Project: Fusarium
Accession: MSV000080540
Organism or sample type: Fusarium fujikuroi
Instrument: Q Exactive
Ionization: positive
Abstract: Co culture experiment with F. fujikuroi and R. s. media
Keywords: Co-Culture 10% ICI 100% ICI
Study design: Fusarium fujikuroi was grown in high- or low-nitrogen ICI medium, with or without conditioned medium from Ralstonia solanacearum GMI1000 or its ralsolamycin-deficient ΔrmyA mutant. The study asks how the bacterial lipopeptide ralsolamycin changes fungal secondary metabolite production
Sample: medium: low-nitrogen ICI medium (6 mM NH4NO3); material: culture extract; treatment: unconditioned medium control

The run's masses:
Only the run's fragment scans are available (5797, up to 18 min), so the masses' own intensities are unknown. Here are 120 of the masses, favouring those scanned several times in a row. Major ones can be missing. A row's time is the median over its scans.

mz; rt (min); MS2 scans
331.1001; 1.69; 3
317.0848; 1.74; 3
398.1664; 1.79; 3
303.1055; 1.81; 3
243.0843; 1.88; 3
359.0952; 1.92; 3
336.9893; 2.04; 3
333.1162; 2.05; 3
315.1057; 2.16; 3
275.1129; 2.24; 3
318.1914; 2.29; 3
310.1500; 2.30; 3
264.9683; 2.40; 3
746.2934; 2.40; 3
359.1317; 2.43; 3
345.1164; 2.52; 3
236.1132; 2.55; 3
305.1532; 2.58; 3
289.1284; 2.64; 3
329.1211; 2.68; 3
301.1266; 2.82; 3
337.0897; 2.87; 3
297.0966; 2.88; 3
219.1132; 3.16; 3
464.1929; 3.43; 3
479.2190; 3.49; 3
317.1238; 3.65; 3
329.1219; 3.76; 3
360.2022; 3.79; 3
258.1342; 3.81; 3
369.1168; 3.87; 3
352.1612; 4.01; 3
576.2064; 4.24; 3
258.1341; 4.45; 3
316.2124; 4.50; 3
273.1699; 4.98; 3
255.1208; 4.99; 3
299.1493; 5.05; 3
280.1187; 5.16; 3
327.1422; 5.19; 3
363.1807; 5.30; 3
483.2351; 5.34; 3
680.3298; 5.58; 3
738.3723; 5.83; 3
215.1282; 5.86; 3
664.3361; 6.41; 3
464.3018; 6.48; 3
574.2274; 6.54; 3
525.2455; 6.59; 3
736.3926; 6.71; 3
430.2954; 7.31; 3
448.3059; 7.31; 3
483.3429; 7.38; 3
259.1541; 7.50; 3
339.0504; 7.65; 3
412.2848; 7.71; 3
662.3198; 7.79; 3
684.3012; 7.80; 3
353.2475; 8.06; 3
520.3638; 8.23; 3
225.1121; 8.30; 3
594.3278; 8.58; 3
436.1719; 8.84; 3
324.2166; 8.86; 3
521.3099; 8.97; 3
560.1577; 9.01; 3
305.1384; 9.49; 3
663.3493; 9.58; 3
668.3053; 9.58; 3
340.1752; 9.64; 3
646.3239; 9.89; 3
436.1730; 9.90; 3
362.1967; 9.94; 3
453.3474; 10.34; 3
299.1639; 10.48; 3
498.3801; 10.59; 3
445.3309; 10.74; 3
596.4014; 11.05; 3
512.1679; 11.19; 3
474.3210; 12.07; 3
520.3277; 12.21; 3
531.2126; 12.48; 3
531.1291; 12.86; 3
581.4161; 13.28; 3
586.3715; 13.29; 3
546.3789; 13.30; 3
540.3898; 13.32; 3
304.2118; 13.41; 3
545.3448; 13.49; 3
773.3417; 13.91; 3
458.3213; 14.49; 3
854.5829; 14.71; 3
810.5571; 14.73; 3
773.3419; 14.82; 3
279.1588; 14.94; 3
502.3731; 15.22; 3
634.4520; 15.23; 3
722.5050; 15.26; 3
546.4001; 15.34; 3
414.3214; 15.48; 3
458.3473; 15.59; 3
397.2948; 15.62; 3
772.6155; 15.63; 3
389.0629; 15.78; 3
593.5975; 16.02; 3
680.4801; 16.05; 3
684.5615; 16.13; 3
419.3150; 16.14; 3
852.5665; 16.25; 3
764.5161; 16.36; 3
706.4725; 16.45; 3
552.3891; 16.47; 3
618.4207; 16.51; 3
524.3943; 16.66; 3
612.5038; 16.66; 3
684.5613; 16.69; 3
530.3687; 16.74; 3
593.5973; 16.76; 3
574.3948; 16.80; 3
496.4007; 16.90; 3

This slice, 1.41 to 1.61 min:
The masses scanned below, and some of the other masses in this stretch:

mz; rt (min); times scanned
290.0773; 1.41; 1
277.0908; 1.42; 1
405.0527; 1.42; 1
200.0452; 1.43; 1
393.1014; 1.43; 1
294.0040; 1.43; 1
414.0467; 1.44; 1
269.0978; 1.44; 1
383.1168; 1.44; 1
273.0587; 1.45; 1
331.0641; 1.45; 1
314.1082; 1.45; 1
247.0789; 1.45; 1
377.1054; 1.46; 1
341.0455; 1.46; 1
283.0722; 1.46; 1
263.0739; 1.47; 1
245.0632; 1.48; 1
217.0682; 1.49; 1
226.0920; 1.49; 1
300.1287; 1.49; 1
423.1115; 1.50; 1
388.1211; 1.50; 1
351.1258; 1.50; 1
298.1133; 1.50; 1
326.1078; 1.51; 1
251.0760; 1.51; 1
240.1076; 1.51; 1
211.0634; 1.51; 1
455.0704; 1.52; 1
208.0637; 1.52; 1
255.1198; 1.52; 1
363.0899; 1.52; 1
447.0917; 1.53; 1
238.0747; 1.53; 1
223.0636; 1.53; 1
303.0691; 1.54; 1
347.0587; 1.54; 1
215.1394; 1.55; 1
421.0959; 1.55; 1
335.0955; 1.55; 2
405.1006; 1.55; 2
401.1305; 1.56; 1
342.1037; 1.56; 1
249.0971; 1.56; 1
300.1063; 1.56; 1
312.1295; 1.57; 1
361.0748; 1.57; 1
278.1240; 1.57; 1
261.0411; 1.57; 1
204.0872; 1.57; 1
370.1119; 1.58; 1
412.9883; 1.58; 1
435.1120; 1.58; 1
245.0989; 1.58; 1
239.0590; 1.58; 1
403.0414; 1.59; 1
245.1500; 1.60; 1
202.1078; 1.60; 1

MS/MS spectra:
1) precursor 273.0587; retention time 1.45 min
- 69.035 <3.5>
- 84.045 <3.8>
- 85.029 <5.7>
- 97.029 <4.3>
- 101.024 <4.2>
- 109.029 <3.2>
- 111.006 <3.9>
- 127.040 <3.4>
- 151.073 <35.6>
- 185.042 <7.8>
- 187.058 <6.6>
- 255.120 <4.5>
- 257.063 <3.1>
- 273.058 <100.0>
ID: Tentative composition C9H14NaO8+. This ion alone may not settle the call.
Fragment ions:
- 273.058 C9H14NaO8+ precursor
- 187.058 C6H12NaO5+ loss of C3H2O3
- 185.042 C6H10NaO5+ loss of C3H4O3
- 151.073 C7H12NaO2+ loss of C2H2O6
- 127.040 C6H7O3+ loss of C3H7NaO5
- 111.006 C3H4NaO3+ loss of C6H10O5
- 109.029 C6H5O2+
- 101.024 C4H5O3+ loss of C5H9NaO5
- 97.029 C5H5O2+ loss of C4H9NaO6
- 85.029 C4H5O2+ loss of C5H9NaO6
- 69.035 C4H5O+

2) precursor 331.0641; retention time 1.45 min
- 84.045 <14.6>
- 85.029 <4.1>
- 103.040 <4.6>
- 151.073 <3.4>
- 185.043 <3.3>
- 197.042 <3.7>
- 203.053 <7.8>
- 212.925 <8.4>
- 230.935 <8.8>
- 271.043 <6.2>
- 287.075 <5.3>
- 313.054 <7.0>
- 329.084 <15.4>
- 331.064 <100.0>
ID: Likely formula C11H16O10 ([M+Na]+, ion C11H16NaO10+).
Fragment ions:
- 331.064 C11H16NaO10+ precursor
- 313.054 C11H14NaO9+ loss of H2O
- 287.075 C10H16NaO8+ loss of CO2
- 271.043 C9H12NaO8+ loss of C2H4O2
- 203.053 C6H12NaO6+ loss of C5H4O4
- 197.042 C7H10NaO5+ loss of C4H6O5
- 185.043 C6H10NaO5+ loss of C5H6O5
- 151.073 C7H12NaO2+ loss of C4H4O8
- 103.040 C4H7O3+
- 85.029 C4H5O2+

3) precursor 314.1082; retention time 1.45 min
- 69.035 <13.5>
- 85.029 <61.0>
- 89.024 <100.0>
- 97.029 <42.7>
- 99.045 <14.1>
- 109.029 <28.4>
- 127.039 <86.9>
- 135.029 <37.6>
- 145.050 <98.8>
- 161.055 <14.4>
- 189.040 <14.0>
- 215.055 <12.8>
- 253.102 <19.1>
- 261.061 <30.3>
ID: Likely formula C10H16O10 ([M+NH4]+, ion C10H20NO10+).
Chance of each structure for C10H16O10 [M+NH4]+:
- O=CC(OC(=O)C(O)CC(=O)O)C(O)C(O)C(O)CO 0.10
- O=C(CC(O)C(=O)O)OCC1OC(O)C(O)C(O)C1O (in silico) 0.09
- O=C(O)CC(O)C(=O)OCC1OC(O)C(O)C(O)C1O 0.07
- none of these 0.74
Fragment ions:
- 261.061 C10H13O8+ loss of 2 H2O + NH3
- 215.055 C9H11O6+
- 189.040 C7H9O6+
- 145.050 C6H9O4+ loss of C4H11NO6
- 135.029 C4H7O5+ loss of C6H13NO5
- 127.039 C6H7O3+
- 109.029 C6H5O2+
- 99.045 C5H7O2+
- 97.029 C5H5O2+
- 89.024 C3H5O3+
- 85.029 C4H5O2+
- 69.035 C4H5O+

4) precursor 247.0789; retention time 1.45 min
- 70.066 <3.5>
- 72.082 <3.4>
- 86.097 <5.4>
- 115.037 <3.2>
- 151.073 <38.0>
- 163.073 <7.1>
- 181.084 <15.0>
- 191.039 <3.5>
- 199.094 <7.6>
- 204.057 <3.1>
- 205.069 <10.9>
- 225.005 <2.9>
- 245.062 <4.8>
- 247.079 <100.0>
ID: Neutral losses: C2H2O to 205.069.

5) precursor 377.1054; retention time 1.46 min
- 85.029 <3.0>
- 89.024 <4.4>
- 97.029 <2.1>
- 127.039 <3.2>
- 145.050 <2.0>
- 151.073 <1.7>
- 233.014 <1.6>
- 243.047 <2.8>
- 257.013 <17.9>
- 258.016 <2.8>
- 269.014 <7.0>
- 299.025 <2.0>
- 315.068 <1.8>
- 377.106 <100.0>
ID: Small ions: 97.029 C5H5O2+, 89.024 C3H5O3+, 85.029 C4H5O2+. Candidate ion formulas, none certain: C13H22NaO11+, score 0.45.

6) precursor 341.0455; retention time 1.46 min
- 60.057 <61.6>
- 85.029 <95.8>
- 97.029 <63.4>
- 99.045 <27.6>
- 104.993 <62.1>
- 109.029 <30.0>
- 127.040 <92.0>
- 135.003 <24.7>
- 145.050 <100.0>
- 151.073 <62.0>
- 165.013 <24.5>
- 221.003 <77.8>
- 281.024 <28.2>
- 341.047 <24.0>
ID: Elutes with scan 3, and together they fit one molecule, C10H16O10, as [M+NH4]+ there and [M+2Na-H]+ here. Going by this scan only: Neutral losses: C6H8O6 to 165.013. Small ions: 99.045 C5H7O2+, 97.029 C5H5O2+, 85.029 C4H5O2+.

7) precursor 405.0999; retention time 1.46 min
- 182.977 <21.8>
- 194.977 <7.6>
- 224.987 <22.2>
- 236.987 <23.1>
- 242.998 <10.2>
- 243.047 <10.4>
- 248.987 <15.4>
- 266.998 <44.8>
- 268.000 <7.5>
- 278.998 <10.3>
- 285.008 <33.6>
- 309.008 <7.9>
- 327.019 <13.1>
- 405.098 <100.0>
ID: Neutral losses: C6H10O5 to 243.047. Candidate ion formulas, none certain: C14H22NaO12+, score 0.32.

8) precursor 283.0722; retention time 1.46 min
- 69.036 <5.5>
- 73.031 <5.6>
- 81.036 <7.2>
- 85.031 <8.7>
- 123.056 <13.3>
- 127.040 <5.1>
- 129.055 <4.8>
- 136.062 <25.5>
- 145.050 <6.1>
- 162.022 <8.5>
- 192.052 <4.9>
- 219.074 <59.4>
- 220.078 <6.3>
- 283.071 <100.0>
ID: Small ions: 129.055 C6H9O3+, 127.040 C6H7O3+.

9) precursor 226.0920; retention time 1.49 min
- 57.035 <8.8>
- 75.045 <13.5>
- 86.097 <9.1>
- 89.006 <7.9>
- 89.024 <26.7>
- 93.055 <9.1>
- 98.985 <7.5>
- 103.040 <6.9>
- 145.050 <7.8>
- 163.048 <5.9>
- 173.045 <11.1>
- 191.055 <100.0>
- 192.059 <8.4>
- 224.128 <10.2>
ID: Likely formula C7H12O7 ([M+NH4]+, ion C7H16NO7+).
Fragment ions:
- 191.055 C7H11O6+ loss of H2O + NH3
- 173.045 C7H9O5+ loss of 2 H2O + NH3
- 145.050 C6H9O4+
- 103.040 C4H7O3+ loss of C3H9NO4
- 93.055 C3H9O3+ loss of C4H7NO4
- 89.024 C3H5O3+ loss of C4H11NO4
- 75.045 C3H7O2+ loss of C4H9NO5
- 57.035 C3H5O+ loss of C4H11NO6

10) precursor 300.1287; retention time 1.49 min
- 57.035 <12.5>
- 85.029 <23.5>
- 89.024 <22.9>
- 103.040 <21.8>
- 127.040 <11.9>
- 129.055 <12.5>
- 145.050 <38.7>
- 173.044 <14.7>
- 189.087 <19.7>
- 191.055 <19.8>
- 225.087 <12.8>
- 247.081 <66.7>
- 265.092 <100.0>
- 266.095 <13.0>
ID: Likely formula C10H18O9 ([M+NH4]+, ion C10H22NO9+).
Fragment ions:
- 265.092 C10H17O8+ loss of H2O + NH3
- 247.081 C10H15O7+ loss of 2 H2O + NH3
- 191.055 C7H11O6+
- 173.044 C7H9O5+
- 145.050 C6H9O4+
- 129.055 C6H9O3+
- 127.040 C6H7O3+
- 103.040 C4H7O3+ loss of C6H15NO6
- 89.024 C3H5O3+
- 85.029 C4H5O2+
- 57.035 C3H5O+

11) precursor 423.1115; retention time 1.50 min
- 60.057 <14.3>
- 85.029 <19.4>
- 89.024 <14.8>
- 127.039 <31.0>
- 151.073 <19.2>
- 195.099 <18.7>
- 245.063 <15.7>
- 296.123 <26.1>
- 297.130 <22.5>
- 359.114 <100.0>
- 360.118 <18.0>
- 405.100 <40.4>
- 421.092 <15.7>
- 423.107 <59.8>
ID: Small ions: 89.024 C3H5O3+, 85.029 C4H5O2+.

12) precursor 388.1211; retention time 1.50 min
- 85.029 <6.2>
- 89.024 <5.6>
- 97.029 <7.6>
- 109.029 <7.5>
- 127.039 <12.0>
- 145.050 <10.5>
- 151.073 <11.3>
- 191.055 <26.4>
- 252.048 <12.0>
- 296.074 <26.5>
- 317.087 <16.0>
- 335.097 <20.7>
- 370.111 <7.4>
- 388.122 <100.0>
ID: Tentative composition C14H23NNaO10+. This ion alone may not settle the call.
Fragment ions:
- 388.122 C14H23NNaO10+ precursor
- 370.111 C14H21NNaO9+ loss of H2O
- 296.074 C11H15NNaO7+ loss of C3H8O3
- 252.048 C9H11NNaO6+ loss of C5H12O4
- 191.055 C7H11O6+ loss of C7H12NNaO4
- 151.073 C7H12NaO2+
- 145.050 C6H9O4+
- 127.039 C6H7O3+
- 109.029 C6H5O2+
- 97.029 C5H5O2+
- 89.024 C3H5O3+
- 85.029 C4H5O2+

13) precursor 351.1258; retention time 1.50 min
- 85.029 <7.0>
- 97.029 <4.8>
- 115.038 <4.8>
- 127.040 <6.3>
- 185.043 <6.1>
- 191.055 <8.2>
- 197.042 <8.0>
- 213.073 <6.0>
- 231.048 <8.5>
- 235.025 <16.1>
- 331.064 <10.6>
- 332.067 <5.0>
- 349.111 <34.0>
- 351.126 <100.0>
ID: Tentative composition C12H24NaO10+.

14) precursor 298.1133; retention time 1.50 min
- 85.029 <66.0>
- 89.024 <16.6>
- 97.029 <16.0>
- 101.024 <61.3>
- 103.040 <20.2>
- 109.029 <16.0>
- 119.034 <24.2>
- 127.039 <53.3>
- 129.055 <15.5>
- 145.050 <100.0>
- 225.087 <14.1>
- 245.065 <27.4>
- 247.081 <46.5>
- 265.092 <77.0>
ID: Likely formula C10H16O9 ([M+NH4]+, ion C10H20NO9+).
Fragment ions:
- 245.065 C10H13O7+ loss of 2 H2O + NH3
- 145.050 C6H9O4+ loss of C4H11NO5
- 129.055 C6H9O3+ loss of C4H11NO6
- 127.039 C6H7O3+
- 119.034 C4H7O4+ loss of C6H13NO5
- 109.029 C6H5O2+
- 103.040 C4H7O3+ loss of C6H13NO6
- 101.024 C4H5O3+ loss of C6H15NO6
- 97.029 C5H5O2+
- 89.024 C3H5O3+
- 85.029 C4H5O2+

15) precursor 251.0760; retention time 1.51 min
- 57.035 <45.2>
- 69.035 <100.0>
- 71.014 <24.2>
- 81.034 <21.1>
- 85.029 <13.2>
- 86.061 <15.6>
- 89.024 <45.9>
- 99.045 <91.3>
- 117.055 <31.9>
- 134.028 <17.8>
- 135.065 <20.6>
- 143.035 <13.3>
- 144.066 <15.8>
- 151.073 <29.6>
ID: The ion is C9H15O8+.
Fragment ions:
- 143.035 C6H7O4+ loss of C3H8O4
- 135.065 C5H11O4+ loss of C4H4O4
- 117.055 C5H9O3+ loss of C4H6O5
- 99.045 C5H7O2+ loss of C4H8O6
- 89.024 C3H5O3+ loss of C6H10O5
- 85.029 C4H5O2+ loss of C5H10O6
- 81.034 C5H5O+ loss of C4H10O7
- 71.014 C3H3O2+ loss of C6H12O6
- 69.035 C4H5O+ loss of C5H10O7
- 57.035 C3H5O+ loss of C6H10O7

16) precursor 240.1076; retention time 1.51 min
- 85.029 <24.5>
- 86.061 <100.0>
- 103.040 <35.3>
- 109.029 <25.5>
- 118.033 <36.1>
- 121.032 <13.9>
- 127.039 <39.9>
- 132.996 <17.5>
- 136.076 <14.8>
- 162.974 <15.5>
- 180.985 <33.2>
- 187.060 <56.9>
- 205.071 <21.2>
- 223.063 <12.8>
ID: The ion is C8H18NO7+.
Fragment ions:
- 205.071 C8H13O6+ loss of H2O + NH3
- 187.060 C8H11O5+ loss of 2 H2O + NH3
- 127.039 C6H7O3+
- 109.029 C6H5O2+
- 103.040 C4H7O3+ loss of C4H11NO4
- 85.029 C4H5O2+

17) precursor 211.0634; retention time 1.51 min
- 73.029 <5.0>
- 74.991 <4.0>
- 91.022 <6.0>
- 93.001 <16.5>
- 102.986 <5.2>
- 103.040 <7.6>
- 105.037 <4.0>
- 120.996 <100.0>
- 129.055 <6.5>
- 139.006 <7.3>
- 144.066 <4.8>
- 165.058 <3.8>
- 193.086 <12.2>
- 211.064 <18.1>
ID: Tentative composition C7H15O5S+.
Fragment ions:
- 211.064 C7H15O5S+ precursor
- 139.006 C3H7O4S+ loss of C4H8O
- 129.055 C6H9O3+
- 120.996 C3H5O3S+ loss of C4H10O2
- 103.040 C4H7O3+ loss of C3H8O2S
- 102.986 C3H3O2S+
- 93.001 C2H5O2S+ loss of C5H10O3
- 91.022 C3H7OS+ loss of C4H8O4
- 73.029 C3H5O2+ loss of C4H10O3S

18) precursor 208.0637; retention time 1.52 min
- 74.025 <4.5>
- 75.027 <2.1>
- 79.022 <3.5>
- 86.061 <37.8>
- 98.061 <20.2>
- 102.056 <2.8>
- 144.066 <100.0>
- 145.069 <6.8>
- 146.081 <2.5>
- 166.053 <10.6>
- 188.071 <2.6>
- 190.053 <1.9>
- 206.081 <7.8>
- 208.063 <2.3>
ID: Likely formula C7H13NO4S ([M+H]+, ion C7H14NO4S+). Likely class: Carboxylic acids and derivatives.
Chance of each structure for C7H13NO4S [M+H]+:
- N-Acetylmethionine sulfoxide, CC(=O)NC(CCS(C)=O)C(=O)O 0.20
- none of these 0.80
Fragment ions:
- 208.063 C7H14NO4S+ precursor
- 166.053 C5H12NO3S+ loss of C2H2O
- 144.066 C6H10NO3+ loss of CH4OS
- 98.061 C5H8NO+ loss of C2H6O3S
- 86.061 C4H8NO+ loss of C3H6O3S
- 74.025 C2H4NO2+ loss of C5H10O2S

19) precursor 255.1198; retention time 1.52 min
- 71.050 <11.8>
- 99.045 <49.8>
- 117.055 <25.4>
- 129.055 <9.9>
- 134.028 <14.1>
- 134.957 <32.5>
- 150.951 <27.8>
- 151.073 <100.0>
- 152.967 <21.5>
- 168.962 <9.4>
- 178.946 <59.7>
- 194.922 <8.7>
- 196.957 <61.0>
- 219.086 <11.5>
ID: Small ions: 117.055 C5H9O3+, 99.045 C5H7O2+, 71.050 C4H7O+.

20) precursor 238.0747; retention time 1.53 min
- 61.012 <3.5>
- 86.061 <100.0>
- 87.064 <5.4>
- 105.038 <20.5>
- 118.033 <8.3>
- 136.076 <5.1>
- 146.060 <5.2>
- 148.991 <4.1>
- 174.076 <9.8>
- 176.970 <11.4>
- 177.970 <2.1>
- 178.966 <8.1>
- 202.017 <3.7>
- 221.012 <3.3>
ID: Tentative composition C8H16NO5S+.
Fragment ions:
- 174.076 C7H12NO4+ loss of CH4OS
- 148.991 C4H5O4S+ loss of C4H11NO
- 136.076 C8H10NO+
- 118.033 C4H8NOS+ loss of C4H8O4
- 105.038 C4H9OS+ loss of C4H7NO4
- 86.061 C4H8NO+ loss of C4H8O4S

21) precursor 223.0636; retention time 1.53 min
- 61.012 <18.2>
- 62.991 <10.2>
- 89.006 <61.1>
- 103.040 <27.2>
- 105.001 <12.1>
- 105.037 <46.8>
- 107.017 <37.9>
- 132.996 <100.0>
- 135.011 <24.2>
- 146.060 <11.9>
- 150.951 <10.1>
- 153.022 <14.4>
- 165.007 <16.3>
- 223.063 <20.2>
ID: Neutral losses: C6H10O5 to 61.012. Small ions: 103.040 C4H7O3+.

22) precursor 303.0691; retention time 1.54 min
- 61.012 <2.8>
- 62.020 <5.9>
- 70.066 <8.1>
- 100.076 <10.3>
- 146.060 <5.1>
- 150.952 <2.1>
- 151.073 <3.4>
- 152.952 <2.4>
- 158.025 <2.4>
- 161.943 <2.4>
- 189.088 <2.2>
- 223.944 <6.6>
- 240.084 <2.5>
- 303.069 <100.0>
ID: Elutes with scan 14, and together they fit one molecule, C10H16O9, as [M+NH4]+ there and [M+Na]+ here. Going by this scan only: Small ions: 100.076 C5H10NO+, 70.066 C4H8N+. Often a marker: 70.066 (proline immonium); isomers are possible.

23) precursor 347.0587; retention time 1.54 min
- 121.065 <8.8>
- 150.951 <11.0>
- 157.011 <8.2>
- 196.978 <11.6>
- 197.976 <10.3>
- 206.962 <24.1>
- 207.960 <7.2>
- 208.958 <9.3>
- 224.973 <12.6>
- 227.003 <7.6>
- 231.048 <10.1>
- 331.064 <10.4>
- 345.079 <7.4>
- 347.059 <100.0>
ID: The ion is C11H16NaO11+. This scan alone may not settle the call.

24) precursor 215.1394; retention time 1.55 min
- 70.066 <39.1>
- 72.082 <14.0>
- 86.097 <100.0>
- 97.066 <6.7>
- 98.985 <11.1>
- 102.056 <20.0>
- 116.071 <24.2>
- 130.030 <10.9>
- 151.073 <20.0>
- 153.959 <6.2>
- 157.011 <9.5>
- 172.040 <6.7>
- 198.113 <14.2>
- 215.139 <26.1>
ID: Likely formula C10H18N2O3 ([M+H]+, ion C10H19N2O3+). Likely class: Carboxylic acids and derivatives.
Fragment ions:
- 215.139 C10H19N2O3+ precursor
- 198.113 C10H16NO3+ loss of NH3
- 116.071 C5H10NO2+ loss of C5H9NO
- 102.056 C4H8NO2+ loss of C6H11NO
- 97.066 C6H9O+ loss of C4H10N2O2
- 86.097 C5H12N+ loss of C5H7NO3
- 72.082 C4H10N+ loss of C6H9NO3
- 70.066 C4H8N+ loss of C6H11NO3

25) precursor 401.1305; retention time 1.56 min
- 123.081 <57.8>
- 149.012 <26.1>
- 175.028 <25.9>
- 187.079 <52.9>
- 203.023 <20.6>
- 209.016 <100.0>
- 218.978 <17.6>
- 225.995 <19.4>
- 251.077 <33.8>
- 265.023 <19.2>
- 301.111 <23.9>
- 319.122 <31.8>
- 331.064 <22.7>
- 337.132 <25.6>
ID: Unassigned.

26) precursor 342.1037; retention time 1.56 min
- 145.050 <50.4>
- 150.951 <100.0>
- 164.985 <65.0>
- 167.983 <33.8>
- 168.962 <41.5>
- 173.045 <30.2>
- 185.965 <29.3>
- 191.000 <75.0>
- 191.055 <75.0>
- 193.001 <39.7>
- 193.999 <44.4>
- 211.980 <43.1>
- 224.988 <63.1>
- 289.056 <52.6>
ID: Tentative composition C11H20NO11+. This ion alone may not settle the call.
Fragment ions:
- 289.056 C11H13O9+ loss of 2 H2O + NH3
- 191.055 C7H11O6+ loss of C4H9NO5
- 173.045 C7H9O5+ loss of C4H11NO6
- 145.050 C6H9O4+ loss of C5H11NO7

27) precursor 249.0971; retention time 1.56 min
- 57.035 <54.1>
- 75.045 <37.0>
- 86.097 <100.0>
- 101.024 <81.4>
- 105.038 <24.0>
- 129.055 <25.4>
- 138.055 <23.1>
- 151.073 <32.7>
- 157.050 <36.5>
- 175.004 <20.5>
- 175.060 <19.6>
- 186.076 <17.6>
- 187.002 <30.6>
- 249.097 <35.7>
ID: Small ions: 101.024 C4H5O3+, 86.097 C5H12N+, 75.045 C3H7O2+, 57.035 C3H5O+. Often a marker: 86.097 (leucine or isoleucine immonium); isomers are possible.

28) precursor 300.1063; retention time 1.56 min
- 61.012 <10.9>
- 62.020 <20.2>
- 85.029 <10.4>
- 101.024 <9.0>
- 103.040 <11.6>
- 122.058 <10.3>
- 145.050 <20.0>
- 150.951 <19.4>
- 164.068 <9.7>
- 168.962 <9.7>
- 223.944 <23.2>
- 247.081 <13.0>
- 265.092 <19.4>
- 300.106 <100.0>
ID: Small ions: 103.040 C4H7O3+, 101.024 C4H5O3+, 85.029 C4H5O2+.

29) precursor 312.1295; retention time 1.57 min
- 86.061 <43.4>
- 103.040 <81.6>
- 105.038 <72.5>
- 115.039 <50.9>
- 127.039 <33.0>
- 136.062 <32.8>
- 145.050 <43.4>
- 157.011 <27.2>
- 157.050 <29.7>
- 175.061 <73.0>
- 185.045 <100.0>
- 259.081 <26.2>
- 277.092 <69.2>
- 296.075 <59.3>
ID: Tentative composition C11H22NO9+. This ion alone may not settle the call.
Fragment ions:
- 277.092 C11H17O8+ loss of H2O + NH3
- 259.081 C11H15O7+ loss of 2 H2O + NH3
- 185.045 C8H9O5+
- 175.061 C7H11O5+ loss of C4H11NO4
- 157.050 C7H9O4+
- 145.050 C6H9O4+ loss of C5H13NO5
- 127.039 C6H7O3+
- 115.039 C5H7O3+ loss of C6H15NO6
- 103.040 C4H7O3+
- 86.061 C4H8NO+

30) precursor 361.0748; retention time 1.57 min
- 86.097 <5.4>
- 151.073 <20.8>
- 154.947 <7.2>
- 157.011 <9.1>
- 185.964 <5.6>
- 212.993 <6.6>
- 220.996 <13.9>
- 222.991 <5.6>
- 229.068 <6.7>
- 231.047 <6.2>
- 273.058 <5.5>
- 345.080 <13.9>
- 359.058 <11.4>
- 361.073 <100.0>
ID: Small ions: 86.097 C5H12N+. Often a marker: 86.097 (leucine or isoleucine immonium); isomers are possible.

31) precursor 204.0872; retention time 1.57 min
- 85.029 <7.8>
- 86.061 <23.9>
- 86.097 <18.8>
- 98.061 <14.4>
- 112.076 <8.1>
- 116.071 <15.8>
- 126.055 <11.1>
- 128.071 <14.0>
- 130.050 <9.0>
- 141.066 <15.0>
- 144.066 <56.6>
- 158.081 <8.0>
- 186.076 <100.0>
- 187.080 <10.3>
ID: The ion is C8H14NO5+.
Fragment ions:
- 186.076 C8H12NO4+ loss of H2O
- 158.081 C7H12NO3+ loss of CH2O2
- 144.066 C6H10NO3+ loss of C2H4O2
- 130.050 C5H8NO3+ loss of C3H6O2
- 128.071 C6H10NO2+ loss of C2H4O3
- 126.055 C6H8NO2+ loss of C2H6O3
- 116.071 C5H10NO2+ loss of C3H4O3
- 112.076 C6H10NO+ loss of C2H4O4
- 98.061 C5H8NO+ loss of C3H6O4
- 86.097 C5H12N+ loss of C3H2O5
- 86.061 C4H8NO+ loss of C4H6O4
- 85.029 C4H5O2+ loss of C4H9NO3

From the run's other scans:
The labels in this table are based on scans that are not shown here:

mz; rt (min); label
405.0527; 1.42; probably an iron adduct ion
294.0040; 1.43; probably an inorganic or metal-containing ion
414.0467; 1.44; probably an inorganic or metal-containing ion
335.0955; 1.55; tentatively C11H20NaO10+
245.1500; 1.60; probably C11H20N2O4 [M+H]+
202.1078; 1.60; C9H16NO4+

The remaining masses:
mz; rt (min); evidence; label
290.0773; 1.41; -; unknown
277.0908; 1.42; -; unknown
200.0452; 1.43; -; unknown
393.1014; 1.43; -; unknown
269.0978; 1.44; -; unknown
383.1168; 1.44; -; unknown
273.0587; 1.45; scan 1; tentatively C9H14NaO8+
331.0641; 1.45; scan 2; probably C11H16O10 [M+Na]+
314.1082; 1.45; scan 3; probably C10H16O10 [M+NH4]+
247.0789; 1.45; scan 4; unknown
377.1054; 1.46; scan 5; unknown
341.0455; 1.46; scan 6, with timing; probably [M+2Na-H]+ of the molecule that gives 314.1082 (C10H16O10)
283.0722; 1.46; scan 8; unknown
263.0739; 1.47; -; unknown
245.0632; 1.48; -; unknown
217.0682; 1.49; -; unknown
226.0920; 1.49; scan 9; probably C7H12O7 [M+NH4]+
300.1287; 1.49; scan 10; probably C10H18O9 [M+NH4]+
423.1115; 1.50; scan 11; unknown
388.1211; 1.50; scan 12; tentatively C14H23NNaO10+
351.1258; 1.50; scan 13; tentatively C12H24NaO10+
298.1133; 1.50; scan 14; probably C10H16O9 [M+NH4]+
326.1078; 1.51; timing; probably [M+NH4]+ of the molecule that gives 331.0641 (C11H16O10)
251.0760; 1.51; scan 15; C9H15O8+
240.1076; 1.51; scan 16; C8H18NO7+
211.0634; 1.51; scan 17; tentatively C7H15O5S+
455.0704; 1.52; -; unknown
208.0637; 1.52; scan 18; probably C7H13NO4S [M+H]+
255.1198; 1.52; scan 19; unknown
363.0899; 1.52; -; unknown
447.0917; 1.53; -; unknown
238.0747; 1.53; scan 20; tentatively C8H16NO5S+
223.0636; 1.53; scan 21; unknown
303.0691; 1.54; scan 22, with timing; probably [M+Na]+ of the molecule that gives 298.1133 (C10H16O9)
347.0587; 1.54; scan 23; probably C11H16NaO11+
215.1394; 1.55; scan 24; probably C10H18N2O3 [M+H]+
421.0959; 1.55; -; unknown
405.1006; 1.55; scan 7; unknown
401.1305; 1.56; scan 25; unknown
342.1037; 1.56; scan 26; tentatively C11H20NO11+
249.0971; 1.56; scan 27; unknown
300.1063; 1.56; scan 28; unknown
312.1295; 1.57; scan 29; tentatively C11H22NO9+
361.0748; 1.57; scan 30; unknown
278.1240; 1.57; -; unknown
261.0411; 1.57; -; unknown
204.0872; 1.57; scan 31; C8H14NO5+
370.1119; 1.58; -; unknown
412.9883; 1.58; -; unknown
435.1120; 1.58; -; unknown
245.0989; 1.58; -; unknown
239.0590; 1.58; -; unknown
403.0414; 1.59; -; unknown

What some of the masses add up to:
- At 1.45 min, 2 masses probably come from one molecule, C11H16O10: 331.0641 [M+Na]+ and 326.1078 [M+NH4]+.
- At 1.45 min, 2 masses probably come from one molecule, C10H16O10: 314.1082 [M+NH4]+ and 341.0455 [M+2Na-H]+.
- At 1.50 min, 2 masses probably come from one molecule, C10H16O9: 298.1133 [M+NH4]+ and 303.0691 [M+Na]+.